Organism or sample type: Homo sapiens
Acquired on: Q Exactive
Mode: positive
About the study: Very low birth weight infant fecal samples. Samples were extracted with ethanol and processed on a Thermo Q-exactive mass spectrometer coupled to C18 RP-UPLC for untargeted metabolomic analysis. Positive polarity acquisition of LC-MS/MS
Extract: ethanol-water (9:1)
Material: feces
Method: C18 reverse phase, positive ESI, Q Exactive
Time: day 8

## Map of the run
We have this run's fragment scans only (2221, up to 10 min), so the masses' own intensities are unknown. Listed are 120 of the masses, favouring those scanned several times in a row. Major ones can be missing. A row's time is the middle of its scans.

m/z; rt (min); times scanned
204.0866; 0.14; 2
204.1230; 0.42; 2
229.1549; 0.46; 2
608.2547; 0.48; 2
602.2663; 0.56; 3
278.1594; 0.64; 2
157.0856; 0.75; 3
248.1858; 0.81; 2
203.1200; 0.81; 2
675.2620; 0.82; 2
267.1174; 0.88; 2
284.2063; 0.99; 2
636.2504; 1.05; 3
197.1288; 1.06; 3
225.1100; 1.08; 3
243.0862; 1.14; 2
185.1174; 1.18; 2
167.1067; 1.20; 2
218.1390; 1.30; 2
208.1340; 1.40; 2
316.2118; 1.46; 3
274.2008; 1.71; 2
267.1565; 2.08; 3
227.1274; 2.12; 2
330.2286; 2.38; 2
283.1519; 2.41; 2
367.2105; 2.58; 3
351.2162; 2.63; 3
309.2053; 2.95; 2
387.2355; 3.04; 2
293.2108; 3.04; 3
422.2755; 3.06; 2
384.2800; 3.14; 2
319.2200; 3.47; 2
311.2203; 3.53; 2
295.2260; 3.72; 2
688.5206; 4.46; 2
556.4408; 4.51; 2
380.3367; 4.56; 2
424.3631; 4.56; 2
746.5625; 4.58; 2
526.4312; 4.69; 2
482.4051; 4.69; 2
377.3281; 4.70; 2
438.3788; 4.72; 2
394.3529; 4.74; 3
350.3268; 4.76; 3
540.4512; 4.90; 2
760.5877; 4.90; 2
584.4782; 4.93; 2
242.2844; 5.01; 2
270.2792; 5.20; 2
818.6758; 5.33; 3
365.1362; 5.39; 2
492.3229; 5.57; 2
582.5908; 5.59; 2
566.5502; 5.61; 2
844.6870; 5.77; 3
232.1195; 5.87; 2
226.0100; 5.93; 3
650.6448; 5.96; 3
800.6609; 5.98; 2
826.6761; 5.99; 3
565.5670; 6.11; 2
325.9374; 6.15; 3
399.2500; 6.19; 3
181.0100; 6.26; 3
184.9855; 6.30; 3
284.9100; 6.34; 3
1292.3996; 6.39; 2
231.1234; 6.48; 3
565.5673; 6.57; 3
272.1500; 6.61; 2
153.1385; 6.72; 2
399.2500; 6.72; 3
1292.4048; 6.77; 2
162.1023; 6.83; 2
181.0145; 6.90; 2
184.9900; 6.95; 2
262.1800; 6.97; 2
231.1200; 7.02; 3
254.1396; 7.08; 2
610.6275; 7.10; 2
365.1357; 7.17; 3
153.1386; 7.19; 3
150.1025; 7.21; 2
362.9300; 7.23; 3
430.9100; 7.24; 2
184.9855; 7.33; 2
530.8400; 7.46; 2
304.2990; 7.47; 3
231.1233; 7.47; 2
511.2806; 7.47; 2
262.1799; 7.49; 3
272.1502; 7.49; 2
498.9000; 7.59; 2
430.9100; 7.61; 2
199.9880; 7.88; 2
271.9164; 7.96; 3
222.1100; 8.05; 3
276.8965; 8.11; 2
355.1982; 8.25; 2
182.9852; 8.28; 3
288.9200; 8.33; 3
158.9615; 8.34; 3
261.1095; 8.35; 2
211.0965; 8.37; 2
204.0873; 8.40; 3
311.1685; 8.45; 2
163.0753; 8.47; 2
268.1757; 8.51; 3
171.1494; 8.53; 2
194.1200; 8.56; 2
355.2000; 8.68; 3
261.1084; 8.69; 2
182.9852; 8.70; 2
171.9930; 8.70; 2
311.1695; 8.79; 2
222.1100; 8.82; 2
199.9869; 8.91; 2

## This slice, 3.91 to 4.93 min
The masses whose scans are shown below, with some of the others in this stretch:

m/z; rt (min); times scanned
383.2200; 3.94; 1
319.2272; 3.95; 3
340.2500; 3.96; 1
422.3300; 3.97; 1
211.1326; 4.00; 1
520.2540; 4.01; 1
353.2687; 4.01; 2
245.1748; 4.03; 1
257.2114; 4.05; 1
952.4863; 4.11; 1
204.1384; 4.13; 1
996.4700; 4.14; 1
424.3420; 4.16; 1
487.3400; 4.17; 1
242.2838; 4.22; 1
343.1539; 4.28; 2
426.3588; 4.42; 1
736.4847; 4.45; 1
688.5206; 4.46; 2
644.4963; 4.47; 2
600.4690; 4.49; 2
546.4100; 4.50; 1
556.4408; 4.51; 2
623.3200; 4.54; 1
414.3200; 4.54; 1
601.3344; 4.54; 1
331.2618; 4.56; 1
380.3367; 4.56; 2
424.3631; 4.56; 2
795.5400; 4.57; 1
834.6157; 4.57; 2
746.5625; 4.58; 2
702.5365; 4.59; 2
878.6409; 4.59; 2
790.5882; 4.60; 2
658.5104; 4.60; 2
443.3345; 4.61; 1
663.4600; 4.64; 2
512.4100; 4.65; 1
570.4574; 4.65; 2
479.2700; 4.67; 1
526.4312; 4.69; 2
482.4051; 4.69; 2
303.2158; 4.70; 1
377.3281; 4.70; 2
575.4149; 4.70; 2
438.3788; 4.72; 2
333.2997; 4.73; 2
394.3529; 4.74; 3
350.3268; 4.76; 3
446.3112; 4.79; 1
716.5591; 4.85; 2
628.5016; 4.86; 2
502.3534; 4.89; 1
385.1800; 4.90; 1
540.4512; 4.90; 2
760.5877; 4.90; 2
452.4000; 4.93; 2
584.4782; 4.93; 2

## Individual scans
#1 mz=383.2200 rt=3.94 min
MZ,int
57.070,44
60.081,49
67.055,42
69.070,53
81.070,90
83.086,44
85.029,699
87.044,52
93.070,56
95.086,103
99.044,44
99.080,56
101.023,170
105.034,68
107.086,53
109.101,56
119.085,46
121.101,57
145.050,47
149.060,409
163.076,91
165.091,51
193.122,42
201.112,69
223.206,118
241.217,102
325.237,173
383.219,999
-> Likely formula C22H32O4 ([M+Na]+, ion C22H32NaO4+).
Peak formulas, by exact mass:
57.070: C4H9+
67.055: C5H7+
69.070: C5H9+
81.070: C6H9+
83.086: C6H11+
85.029: C4H5O2+
87.044: C4H7O2+
93.070: C7H9+
95.086: C7H11+
99.044: C5H7O2+
99.080: C6H11O+
101.023: C4H5O3+
105.034: C7H5O+
107.086: C8H11+
109.101: C8H13+
119.085: C9H11+
121.101: C9H13+
145.050: C6H9O4+
149.060: C9H9O2+
163.076: C10H11O2+
165.091: C10H13O2+
193.122: C12H17O2+
201.112: C10H17O4+
223.206: C15H27O+
241.217: C15H29O2+
383.219: C22H32NaO4+ (precursor)

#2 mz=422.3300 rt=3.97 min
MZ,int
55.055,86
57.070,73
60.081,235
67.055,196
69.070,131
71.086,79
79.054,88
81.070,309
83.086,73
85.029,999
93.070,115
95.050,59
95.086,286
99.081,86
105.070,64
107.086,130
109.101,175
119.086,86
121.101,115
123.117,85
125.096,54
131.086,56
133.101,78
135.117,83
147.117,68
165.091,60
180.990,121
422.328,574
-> Ion formula C25H44NO4+; adduct and structure open.
Peak formulas, by exact mass:
55.055: C4H7+
57.070: C4H9+
60.081: C3H10N+
67.055: C5H7+
69.070: C5H9+
71.086: C5H11+
79.054: C6H7+
81.070: C6H9+
83.086: C6H11+
85.029: C4H5O2+
93.070: C7H9+
95.050: C6H7O+
95.086: C7H11+
99.081: C6H11O+
105.070: C8H9+
107.086: C8H11+
109.101: C8H13+
119.086: C9H11+
121.101: C9H13+
123.117: C9H15+
125.096: C8H13O+
131.086: C10H11+
133.101: C10H13+
135.117: C10H15+
147.117: C11H15+
165.091: C10H13O2+
422.328: C25H44NO4+ (precursor)

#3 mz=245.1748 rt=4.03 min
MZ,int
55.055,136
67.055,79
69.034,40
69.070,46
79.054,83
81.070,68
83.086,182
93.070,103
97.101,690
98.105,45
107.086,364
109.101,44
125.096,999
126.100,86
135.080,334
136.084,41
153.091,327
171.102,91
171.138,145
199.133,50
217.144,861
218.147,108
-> [M+H]+, C13H24O4, CCOC(=O)CCCCCCCC(=O)OCC, Diethyl azelate [level 2].
Peak formulas, by exact mass:
81.070: C6H9+
83.086: C6H11+
93.070: C7H9+
97.101: C7H13+
107.086: C8H11+
109.101: C8H13+
125.096: C8H13O+
171.102: C9H15O3+
171.138: C10H19O2+ from *CCCCCCCC(=O)OCC
199.133: C11H19O3+
217.144: C11H21O4+

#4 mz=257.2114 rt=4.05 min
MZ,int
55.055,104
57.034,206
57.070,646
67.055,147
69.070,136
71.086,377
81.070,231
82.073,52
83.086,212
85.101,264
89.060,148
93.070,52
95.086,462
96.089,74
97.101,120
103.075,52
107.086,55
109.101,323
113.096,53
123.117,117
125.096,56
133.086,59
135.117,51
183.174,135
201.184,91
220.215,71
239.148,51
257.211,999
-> Ion formula C15H29O3+; adduct and structure open. Possibly formed in the source.
Peak formulas, by exact mass:
55.055: C4H7+
57.034: C3H5O+
57.070: C4H9+
67.055: C5H7+
69.070: C5H9+
71.086: C5H11+
81.070: C6H9+
83.086: C6H11+
85.101: C6H13+
93.070: C7H9+
95.086: C7H11+
97.101: C7H13+
103.075: C5H11O2+
107.086: C8H11+
109.101: C8H13+
113.096: C7H13O+
123.117: C9H15+
125.096: C8H13O+
135.117: C10H15+
183.174: C12H23O+
201.184: C12H25O2+
257.211: C15H29O3+ (precursor)

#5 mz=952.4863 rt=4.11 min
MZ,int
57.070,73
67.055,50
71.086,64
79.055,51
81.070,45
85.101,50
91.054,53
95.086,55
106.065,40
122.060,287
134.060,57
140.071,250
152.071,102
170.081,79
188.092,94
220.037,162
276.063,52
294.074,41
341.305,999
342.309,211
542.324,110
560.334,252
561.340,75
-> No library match. No confident formula. Low-mass fragments fit 95.086 C7H11+, 91.054 C7H7+, 85.101 C6H13+, 79.055 C6H7+, 71.086 C5H11+, 67.055 C5H7+, 57.070 C4H9+.

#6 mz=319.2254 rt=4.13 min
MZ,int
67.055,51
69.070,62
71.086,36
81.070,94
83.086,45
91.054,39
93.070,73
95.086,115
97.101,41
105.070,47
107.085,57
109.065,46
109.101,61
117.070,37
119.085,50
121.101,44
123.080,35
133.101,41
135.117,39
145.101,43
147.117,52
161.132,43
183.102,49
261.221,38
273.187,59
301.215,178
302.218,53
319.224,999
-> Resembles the [M+H-H2O]+ spectrum of FA 18:3 (m/z 261.2213); the precursor differs by +C2H2O2. (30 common, 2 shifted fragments) That gives C20H31O3+. The link is tentative.
Peak formulas, by exact mass:
67.055: C5H7+
69.070: C5H9+
71.086: C5H11+
81.070: C6H9+
83.086: C6H11+
91.054: C7H7+
93.070: C7H9+
95.086: C7H11+
105.070: C8H9+
107.085: C8H11+
109.065: C7H9O+
109.101: C8H13+
117.070: C9H9+
119.085: C9H11+
121.101: C9H13+
123.080: C8H11O+
133.101: C10H13+
135.117: C10H15+
145.101: C11H13+
147.117: C11H15+
161.132: C12H17+
261.221: C18H29O+
273.187: C18H25O2+
301.215: C20H29O2+
319.224: C20H31O3+ (precursor)

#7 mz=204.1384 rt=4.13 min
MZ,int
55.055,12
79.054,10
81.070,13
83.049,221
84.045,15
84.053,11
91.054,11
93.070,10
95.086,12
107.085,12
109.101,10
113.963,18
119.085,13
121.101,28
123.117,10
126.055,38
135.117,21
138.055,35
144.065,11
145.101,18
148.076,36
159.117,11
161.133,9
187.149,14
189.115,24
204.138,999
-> Likely formula C13H17NO ([M+H]+, ion C13H18NO+).
Peak formulas, by exact mass:
55.055: C4H7+
79.054: C6H7+
81.070: C6H9+
83.049: C5H7O+
84.045: C4H6NO+
91.054: C7H7+
93.070: C7H9+
95.086: C7H11+
107.085: C8H11+
109.101: C8H13+
119.085: C9H11+
121.101: C9H13+
123.117: C9H15+
135.117: C10H15+
145.101: C11H13+
148.076: C9H10NO+
159.117: C12H15+
161.133: C12H17+
189.115: C12H15NO+•
204.138: C13H18NO+ (precursor)

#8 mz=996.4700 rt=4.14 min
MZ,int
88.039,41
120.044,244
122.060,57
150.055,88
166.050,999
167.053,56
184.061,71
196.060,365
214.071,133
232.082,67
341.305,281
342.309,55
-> Tentative composition C52H66N7O13+.
Peak formulas, by exact mass:
88.039: C3H6NO2+
120.044: C7H6NO+
122.060: C7H8NO+
150.055: C8H8NO2+
166.050: C8H8NO3+
184.061: C8H10NO4+
196.060: C9H10NO4+
214.071: C9H12NO5+
341.305: C21H41O3+

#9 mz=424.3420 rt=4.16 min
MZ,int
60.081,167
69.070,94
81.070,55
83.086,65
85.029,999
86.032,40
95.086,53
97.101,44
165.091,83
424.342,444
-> Ion formula C25H46NO4+; adduct and structure open. Class: Fatty Acyls.
Peak formulas, by exact mass:
60.081: C3H10N+
69.070: C5H9+
81.070: C6H9+
83.086: C6H11+
85.029: C4H5O2+
95.086: C7H11+
97.101: C7H13+
165.091: C10H13O2+
424.342: C25H46NO4+ (precursor)

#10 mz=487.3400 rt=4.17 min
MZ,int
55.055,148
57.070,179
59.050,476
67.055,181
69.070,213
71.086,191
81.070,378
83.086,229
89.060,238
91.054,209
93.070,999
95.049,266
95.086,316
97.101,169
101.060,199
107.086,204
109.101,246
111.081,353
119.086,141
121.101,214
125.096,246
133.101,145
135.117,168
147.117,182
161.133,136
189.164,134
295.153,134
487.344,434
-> Ion formula C30H47O5+; adduct and structure open.
Peak formulas, by exact mass:
55.055: C4H7+
57.070: C4H9+
59.050: C3H7O+
67.055: C5H7+
69.070: C5H9+
71.086: C5H11+
81.070: C6H9+
83.086: C6H11+
91.054: C7H7+
93.070: C7H9+
95.049: C6H7O+
95.086: C7H11+
97.101: C7H13+
101.060: C5H9O2+
107.086: C8H11+
109.101: C8H13+
111.081: C7H11O+
119.086: C9H11+
121.101: C9H13+
125.096: C8H13O+
133.101: C10H13+
135.117: C10H15+
147.117: C11H15+
161.133: C12H17+
189.164: C14H21+
295.153: C16H23O5+
487.344: C30H47O5+ (precursor)

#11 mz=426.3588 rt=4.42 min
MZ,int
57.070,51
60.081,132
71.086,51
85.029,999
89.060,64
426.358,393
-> Ion formula C25H48NO4+; adduct and structure open.
Peak formulas, by exact mass:
57.070: C4H9+
60.081: C3H10N+
71.086: C5H11+
85.029: C4H5O2+
426.358: C25H48NO4+ (precursor)

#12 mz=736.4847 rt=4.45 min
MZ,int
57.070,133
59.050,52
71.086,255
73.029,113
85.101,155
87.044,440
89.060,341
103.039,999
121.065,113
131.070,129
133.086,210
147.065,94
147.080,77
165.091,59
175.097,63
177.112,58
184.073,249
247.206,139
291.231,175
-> Likely formula C37H66O13 ([M+NH4]+, ion C37H70NO13+).
Chance of each structure for C37H66O13 [M+NH4]+:
CCCCCCCCCc1ccc(OCCOCCOCCOCCOCCOCCOCCOCCOCCOCCOCC(=O)O)cc1: 45%
CCC(C)CCC(CC)c1ccc(OCCOCCOCCOCCOCCOCCOCCOCCOCCOCCOCC(=O)O)cc1: 7%
none of these: 48%
Peak formulas, by exact mass:
57.070: C4H9+
59.050: C3H7O+
71.086: C5H11+
73.029: C3H5O2+
85.101: C6H13+
87.044: C4H7O2+
89.060: C4H9O2+
103.039: C4H7O3+
121.065: C8H9O+
131.070: C6H11O3+
133.086: C6H13O3+
147.065: C6H11O4+
147.080: C10H11O+
165.091: C10H13O2+
175.097: C8H15O4+
177.112: C8H17O4+
247.206: C17H27O+
291.231: C19H31O2+

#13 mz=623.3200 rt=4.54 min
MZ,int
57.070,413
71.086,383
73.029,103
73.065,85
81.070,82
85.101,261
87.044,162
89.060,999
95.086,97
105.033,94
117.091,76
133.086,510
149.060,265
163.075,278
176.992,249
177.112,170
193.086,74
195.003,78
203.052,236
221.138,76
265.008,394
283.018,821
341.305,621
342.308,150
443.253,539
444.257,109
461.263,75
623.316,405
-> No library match. No confident formula. Low-mass fragments fit 95.086 C7H11+, 89.060 C4H9O2+, 87.044 C4H7O2+, 85.101 C6H13+, 81.070 C6H9+, 73.029 C3H5O2+, 71.086 C5H11+, 57.070 C4H9+. Possible markers: 89.060 (polyethylene glycol unit).

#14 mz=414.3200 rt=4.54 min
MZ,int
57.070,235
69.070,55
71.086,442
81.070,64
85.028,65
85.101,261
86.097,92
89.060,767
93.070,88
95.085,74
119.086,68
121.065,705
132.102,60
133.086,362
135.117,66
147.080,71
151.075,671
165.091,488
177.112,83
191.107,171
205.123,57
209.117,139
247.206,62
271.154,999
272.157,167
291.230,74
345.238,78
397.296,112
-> Ion formula C23H44NO5+; adduct and structure open.
Peak formulas, by exact mass:
57.070: C4H9+
69.070: C5H9+
71.086: C5H11+
81.070: C6H9+
85.028: C4H5O2+
85.101: C6H13+
93.070: C7H9+
95.085: C7H11+
119.086: C9H11+
121.065: C8H9O+
135.117: C10H15+
147.080: C10H11O+
151.075: C9H11O2+
165.091: C10H13O2+
191.107: C12H15O2+
205.123: C13H17O2+
209.117: C12H17O3+
271.154: C14H23O5+
397.296: C23H41O5+

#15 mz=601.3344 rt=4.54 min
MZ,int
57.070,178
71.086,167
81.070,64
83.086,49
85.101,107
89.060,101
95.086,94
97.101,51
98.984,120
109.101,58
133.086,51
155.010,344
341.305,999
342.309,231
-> Likely the lipid LPI 18:0 (C27H53O12P, [M+H]+).
Peak formulas, by exact mass:
57.070: C4H9+
71.086: C5H11+
81.070: C6H9+
83.086: C6H11+
85.101: C6H13+
89.060: C4H9O2+
95.086: C7H11+
97.101: C7H13+
98.984: H4O4P+
109.101: C8H13+
133.086: C6H13O3+
155.010: C3H8O5P+
341.305: C21H41O3+

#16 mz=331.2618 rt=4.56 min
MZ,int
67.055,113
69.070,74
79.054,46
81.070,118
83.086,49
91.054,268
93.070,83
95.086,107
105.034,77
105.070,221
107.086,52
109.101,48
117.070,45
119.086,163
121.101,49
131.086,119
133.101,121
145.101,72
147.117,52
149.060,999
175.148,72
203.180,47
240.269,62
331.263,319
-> Tentative composition C22H35O2+.
Peak formulas, by exact mass:
67.055: C5H7+
69.070: C5H9+
79.054: C6H7+
81.070: C6H9+
83.086: C6H11+
91.054: C7H7+
93.070: C7H9+
95.086: C7H11+
105.034: C7H5O+
105.070: C8H9+
107.086: C8H11+
109.101: C8H13+
117.070: C9H9+
119.086: C9H11+
121.101: C9H13+
131.086: C10H11+
133.101: C10H13+
145.101: C11H13+
147.117: C11H15+
149.060: C9H9O2+
175.148: C13H19+
203.180: C15H23+
331.263: C22H35O2+ (precursor)

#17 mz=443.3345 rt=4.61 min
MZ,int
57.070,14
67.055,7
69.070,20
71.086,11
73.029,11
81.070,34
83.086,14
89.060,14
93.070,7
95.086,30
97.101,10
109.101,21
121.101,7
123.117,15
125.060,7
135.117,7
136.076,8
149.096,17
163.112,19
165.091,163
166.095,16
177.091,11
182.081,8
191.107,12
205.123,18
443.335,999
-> Likely formula C23H48O6 ([M+Na]+, ion C23H48NaO6+). Another ion of the same compound would help confirm this.
Peak formulas, by exact mass:
57.070: C4H9+
67.055: C5H7+
69.070: C5H9+
71.086: C5H11+
73.029: C3H5O2+
81.070: C6H9+
83.086: C6H11+
93.070: C7H9+
95.086: C7H11+
97.101: C7H13+
109.101: C8H13+
121.101: C9H13+
123.117: C9H15+
125.060: C7H9O2+
135.117: C10H15+
149.096: C10H13O+
163.112: C11H15O+
165.091: C10H13O2+
443.335: C23H48NaO6+ (precursor)

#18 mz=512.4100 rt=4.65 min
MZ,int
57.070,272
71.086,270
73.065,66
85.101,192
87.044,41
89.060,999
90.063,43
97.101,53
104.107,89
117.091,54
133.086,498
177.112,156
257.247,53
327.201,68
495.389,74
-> The ion is best explained as C33H54NO3+.
Peak formulas, by exact mass:
57.070: C4H9+
71.086: C5H11+
73.065: C4H9O+
85.101: C6H13+
87.044: C4H7O2+
97.101: C7H13+
104.107: C5H14NO+
117.091: C6H13O2+
257.247: C16H33O2+

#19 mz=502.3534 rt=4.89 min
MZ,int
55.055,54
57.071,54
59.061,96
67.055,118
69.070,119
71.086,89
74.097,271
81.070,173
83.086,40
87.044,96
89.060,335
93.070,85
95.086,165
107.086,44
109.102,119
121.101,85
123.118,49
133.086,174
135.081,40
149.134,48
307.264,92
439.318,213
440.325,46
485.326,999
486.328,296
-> Ion formula C30H48NO5+; adduct and structure open.
Peak formulas, by exact mass:
55.055: C4H7+
57.071: C4H9+
67.055: C5H7+
69.070: C5H9+
71.086: C5H11+
81.070: C6H9+
83.086: C6H11+
87.044: C4H7O2+
93.070: C7H9+
95.086: C7H11+
107.086: C8H11+
109.102: C8H13+
121.101: C9H13+
123.118: C9H15+
135.081: C9H11O+
307.264: C20H35O2+
485.326: C30H45O5+

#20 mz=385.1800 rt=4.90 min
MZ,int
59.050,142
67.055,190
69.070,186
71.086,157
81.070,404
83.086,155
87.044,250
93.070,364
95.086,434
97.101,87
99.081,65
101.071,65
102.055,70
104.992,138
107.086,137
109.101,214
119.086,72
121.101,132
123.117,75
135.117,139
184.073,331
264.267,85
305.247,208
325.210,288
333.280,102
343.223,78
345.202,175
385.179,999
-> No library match. No confident formula. Low-mass fragments fit 135.117 C10H15+, 123.117 C9H15+, 121.101 C9H13+, 119.086 C9H11+, 109.101 C8H13+, 107.086 C8H11+, 102.055 C4H8NO2+, 101.071 C4H9N2O+, 97.101 C7H13+, 95.086 C7H11+, 93.070 C7H9+, 87.044 C4H7O2+, 83.086 C6H11+, 81.070 C6H9+, 71.086 C5H11+, 69.070 C5H9+, 67.055 C5H7+, 59.050 C3H7O+.

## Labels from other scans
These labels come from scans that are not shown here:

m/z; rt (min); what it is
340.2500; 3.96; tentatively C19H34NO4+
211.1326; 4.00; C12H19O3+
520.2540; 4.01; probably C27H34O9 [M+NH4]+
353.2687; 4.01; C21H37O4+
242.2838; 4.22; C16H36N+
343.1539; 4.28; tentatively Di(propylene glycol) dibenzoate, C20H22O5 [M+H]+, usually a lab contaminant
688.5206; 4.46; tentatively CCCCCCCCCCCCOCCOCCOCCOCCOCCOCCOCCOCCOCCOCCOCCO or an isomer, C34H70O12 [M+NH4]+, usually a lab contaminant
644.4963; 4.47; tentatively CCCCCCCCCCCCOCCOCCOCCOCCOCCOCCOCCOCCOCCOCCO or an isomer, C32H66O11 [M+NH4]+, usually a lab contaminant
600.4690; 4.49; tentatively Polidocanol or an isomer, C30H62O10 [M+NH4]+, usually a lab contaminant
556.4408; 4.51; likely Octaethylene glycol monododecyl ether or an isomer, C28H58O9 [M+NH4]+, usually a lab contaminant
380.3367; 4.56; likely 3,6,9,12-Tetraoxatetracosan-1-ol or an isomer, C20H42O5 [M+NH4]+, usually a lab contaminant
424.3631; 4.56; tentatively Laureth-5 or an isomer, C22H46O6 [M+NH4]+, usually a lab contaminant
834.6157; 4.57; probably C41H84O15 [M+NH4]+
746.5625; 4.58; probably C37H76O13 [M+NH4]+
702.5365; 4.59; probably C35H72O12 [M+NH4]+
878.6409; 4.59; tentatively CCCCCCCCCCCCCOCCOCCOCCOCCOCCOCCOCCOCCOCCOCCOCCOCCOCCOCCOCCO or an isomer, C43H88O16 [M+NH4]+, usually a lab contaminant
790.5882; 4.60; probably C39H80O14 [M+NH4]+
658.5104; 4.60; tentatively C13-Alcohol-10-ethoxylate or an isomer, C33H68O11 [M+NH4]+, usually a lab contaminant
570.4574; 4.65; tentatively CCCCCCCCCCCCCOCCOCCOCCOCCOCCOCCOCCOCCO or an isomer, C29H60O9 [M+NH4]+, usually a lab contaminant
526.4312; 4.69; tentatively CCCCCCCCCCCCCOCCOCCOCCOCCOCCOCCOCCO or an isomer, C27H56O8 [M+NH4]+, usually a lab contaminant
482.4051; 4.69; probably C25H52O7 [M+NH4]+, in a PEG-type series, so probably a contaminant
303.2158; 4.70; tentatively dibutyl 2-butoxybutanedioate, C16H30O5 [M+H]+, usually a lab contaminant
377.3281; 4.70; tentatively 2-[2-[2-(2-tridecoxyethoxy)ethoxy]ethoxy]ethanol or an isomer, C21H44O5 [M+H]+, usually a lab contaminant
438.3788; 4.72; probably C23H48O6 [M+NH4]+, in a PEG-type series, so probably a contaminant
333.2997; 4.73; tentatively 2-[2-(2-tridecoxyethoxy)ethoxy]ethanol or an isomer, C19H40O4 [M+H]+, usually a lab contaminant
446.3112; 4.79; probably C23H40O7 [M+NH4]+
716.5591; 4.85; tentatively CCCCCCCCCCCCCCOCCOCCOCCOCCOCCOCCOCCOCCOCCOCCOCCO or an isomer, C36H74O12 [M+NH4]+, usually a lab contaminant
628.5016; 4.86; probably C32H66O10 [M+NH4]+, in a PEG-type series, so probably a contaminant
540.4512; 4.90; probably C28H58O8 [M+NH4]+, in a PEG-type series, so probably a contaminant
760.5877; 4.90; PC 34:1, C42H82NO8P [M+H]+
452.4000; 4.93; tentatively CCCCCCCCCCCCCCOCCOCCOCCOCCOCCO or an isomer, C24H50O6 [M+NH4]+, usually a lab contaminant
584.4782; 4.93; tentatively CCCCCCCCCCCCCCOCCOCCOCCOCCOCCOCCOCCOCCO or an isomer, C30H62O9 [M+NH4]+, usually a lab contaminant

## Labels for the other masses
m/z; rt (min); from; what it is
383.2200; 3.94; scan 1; probably C22H32O4 [M+Na]+
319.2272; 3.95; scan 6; C20H31O3+
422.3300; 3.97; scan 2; C25H44NO4+
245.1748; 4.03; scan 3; putatively Diethyl azelate, C13H24O4 [M+H]+, usually a lab contaminant
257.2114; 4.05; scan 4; C15H29O3+
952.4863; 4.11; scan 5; unknown
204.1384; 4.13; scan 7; probably C13H17NO [M+H]+
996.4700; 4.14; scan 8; tentatively C52H66N7O13+
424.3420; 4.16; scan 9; C25H46NO4+
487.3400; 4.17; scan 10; C30H47O5+
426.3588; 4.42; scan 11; C25H48NO4+
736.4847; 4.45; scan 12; probably C37H66O13 [M+NH4]+
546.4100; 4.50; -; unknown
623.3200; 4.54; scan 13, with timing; probably [M+Na]+ of the molecule that gives 601.3344 (likely LPI 18:0)
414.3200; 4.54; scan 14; C23H44NO5+
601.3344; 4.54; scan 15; likely LPI 18:0, C27H53O12P [M+H]+
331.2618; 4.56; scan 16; tentatively C22H35O2+
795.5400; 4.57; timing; probably [M+Na]+ of the molecule that gives 790.5882 (C39H80O14)
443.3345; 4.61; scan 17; probably C23H48O6 [M+Na]+
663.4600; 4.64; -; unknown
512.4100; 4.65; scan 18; C33H54NO3+
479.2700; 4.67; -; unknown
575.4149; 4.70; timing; probably [M+Na]+ of the molecule that gives 570.4574 (tentatively CCCCCCCCCCCCCOCCOCCOCCOCCOCCOCCOCCOCCO or an isomer), usually a lab contaminant
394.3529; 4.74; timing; probably [M+NH4]+ of the molecule that gives 377.3281 (C21H44O5), usually a lab contaminant
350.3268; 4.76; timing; probably [M+NH4]+ of the molecule that gives 333.2997 (tentatively 2-[2-(2-tridecoxyethoxy)ethoxy]ethanol or an isomer), usually a lab contaminant
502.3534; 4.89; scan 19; C30H48NO5+
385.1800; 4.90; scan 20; unknown

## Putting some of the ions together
- At 4.54 min, 2 masses probably come from one molecule, likely LPI 18:0 (C27H53O12P): 601.3344 [M+H]+ and 623.3200 [M+Na]+.
- At 4.60 min, 2 masses probably come from one molecule, C39H80O14: 790.5882 [M+NH4]+ and 795.5400 [M+Na]+.
- At 4.65 min, 2 masses probably come from one molecule, tentatively CCCCCCCCCCCCCOCCOCCOCCOCCOCCOCCOCCOCCO or an isomer (C29H60O9), usually a lab contaminant: 570.4574 [M+NH4]+ and 575.4149 [M+Na]+.
- At 4.70 min, 2 masses probably come from one molecule, tentatively 2-[2-[2-(2-tridecoxyethoxy)ethoxy]ethoxy]ethanol or an isomer (C21H44O5), usually a lab contaminant: 377.3281 [M+H]+ and 394.3529 [M+NH4]+.
- At 4.73 min, 2 masses probably come from one molecule, tentatively 2-[2-(2-tridecoxyethoxy)ethoxy]ethanol or an isomer (C19H40O4), usually a lab contaminant: 333.2997 [M+H]+ and 350.3268 [M+NH4]+.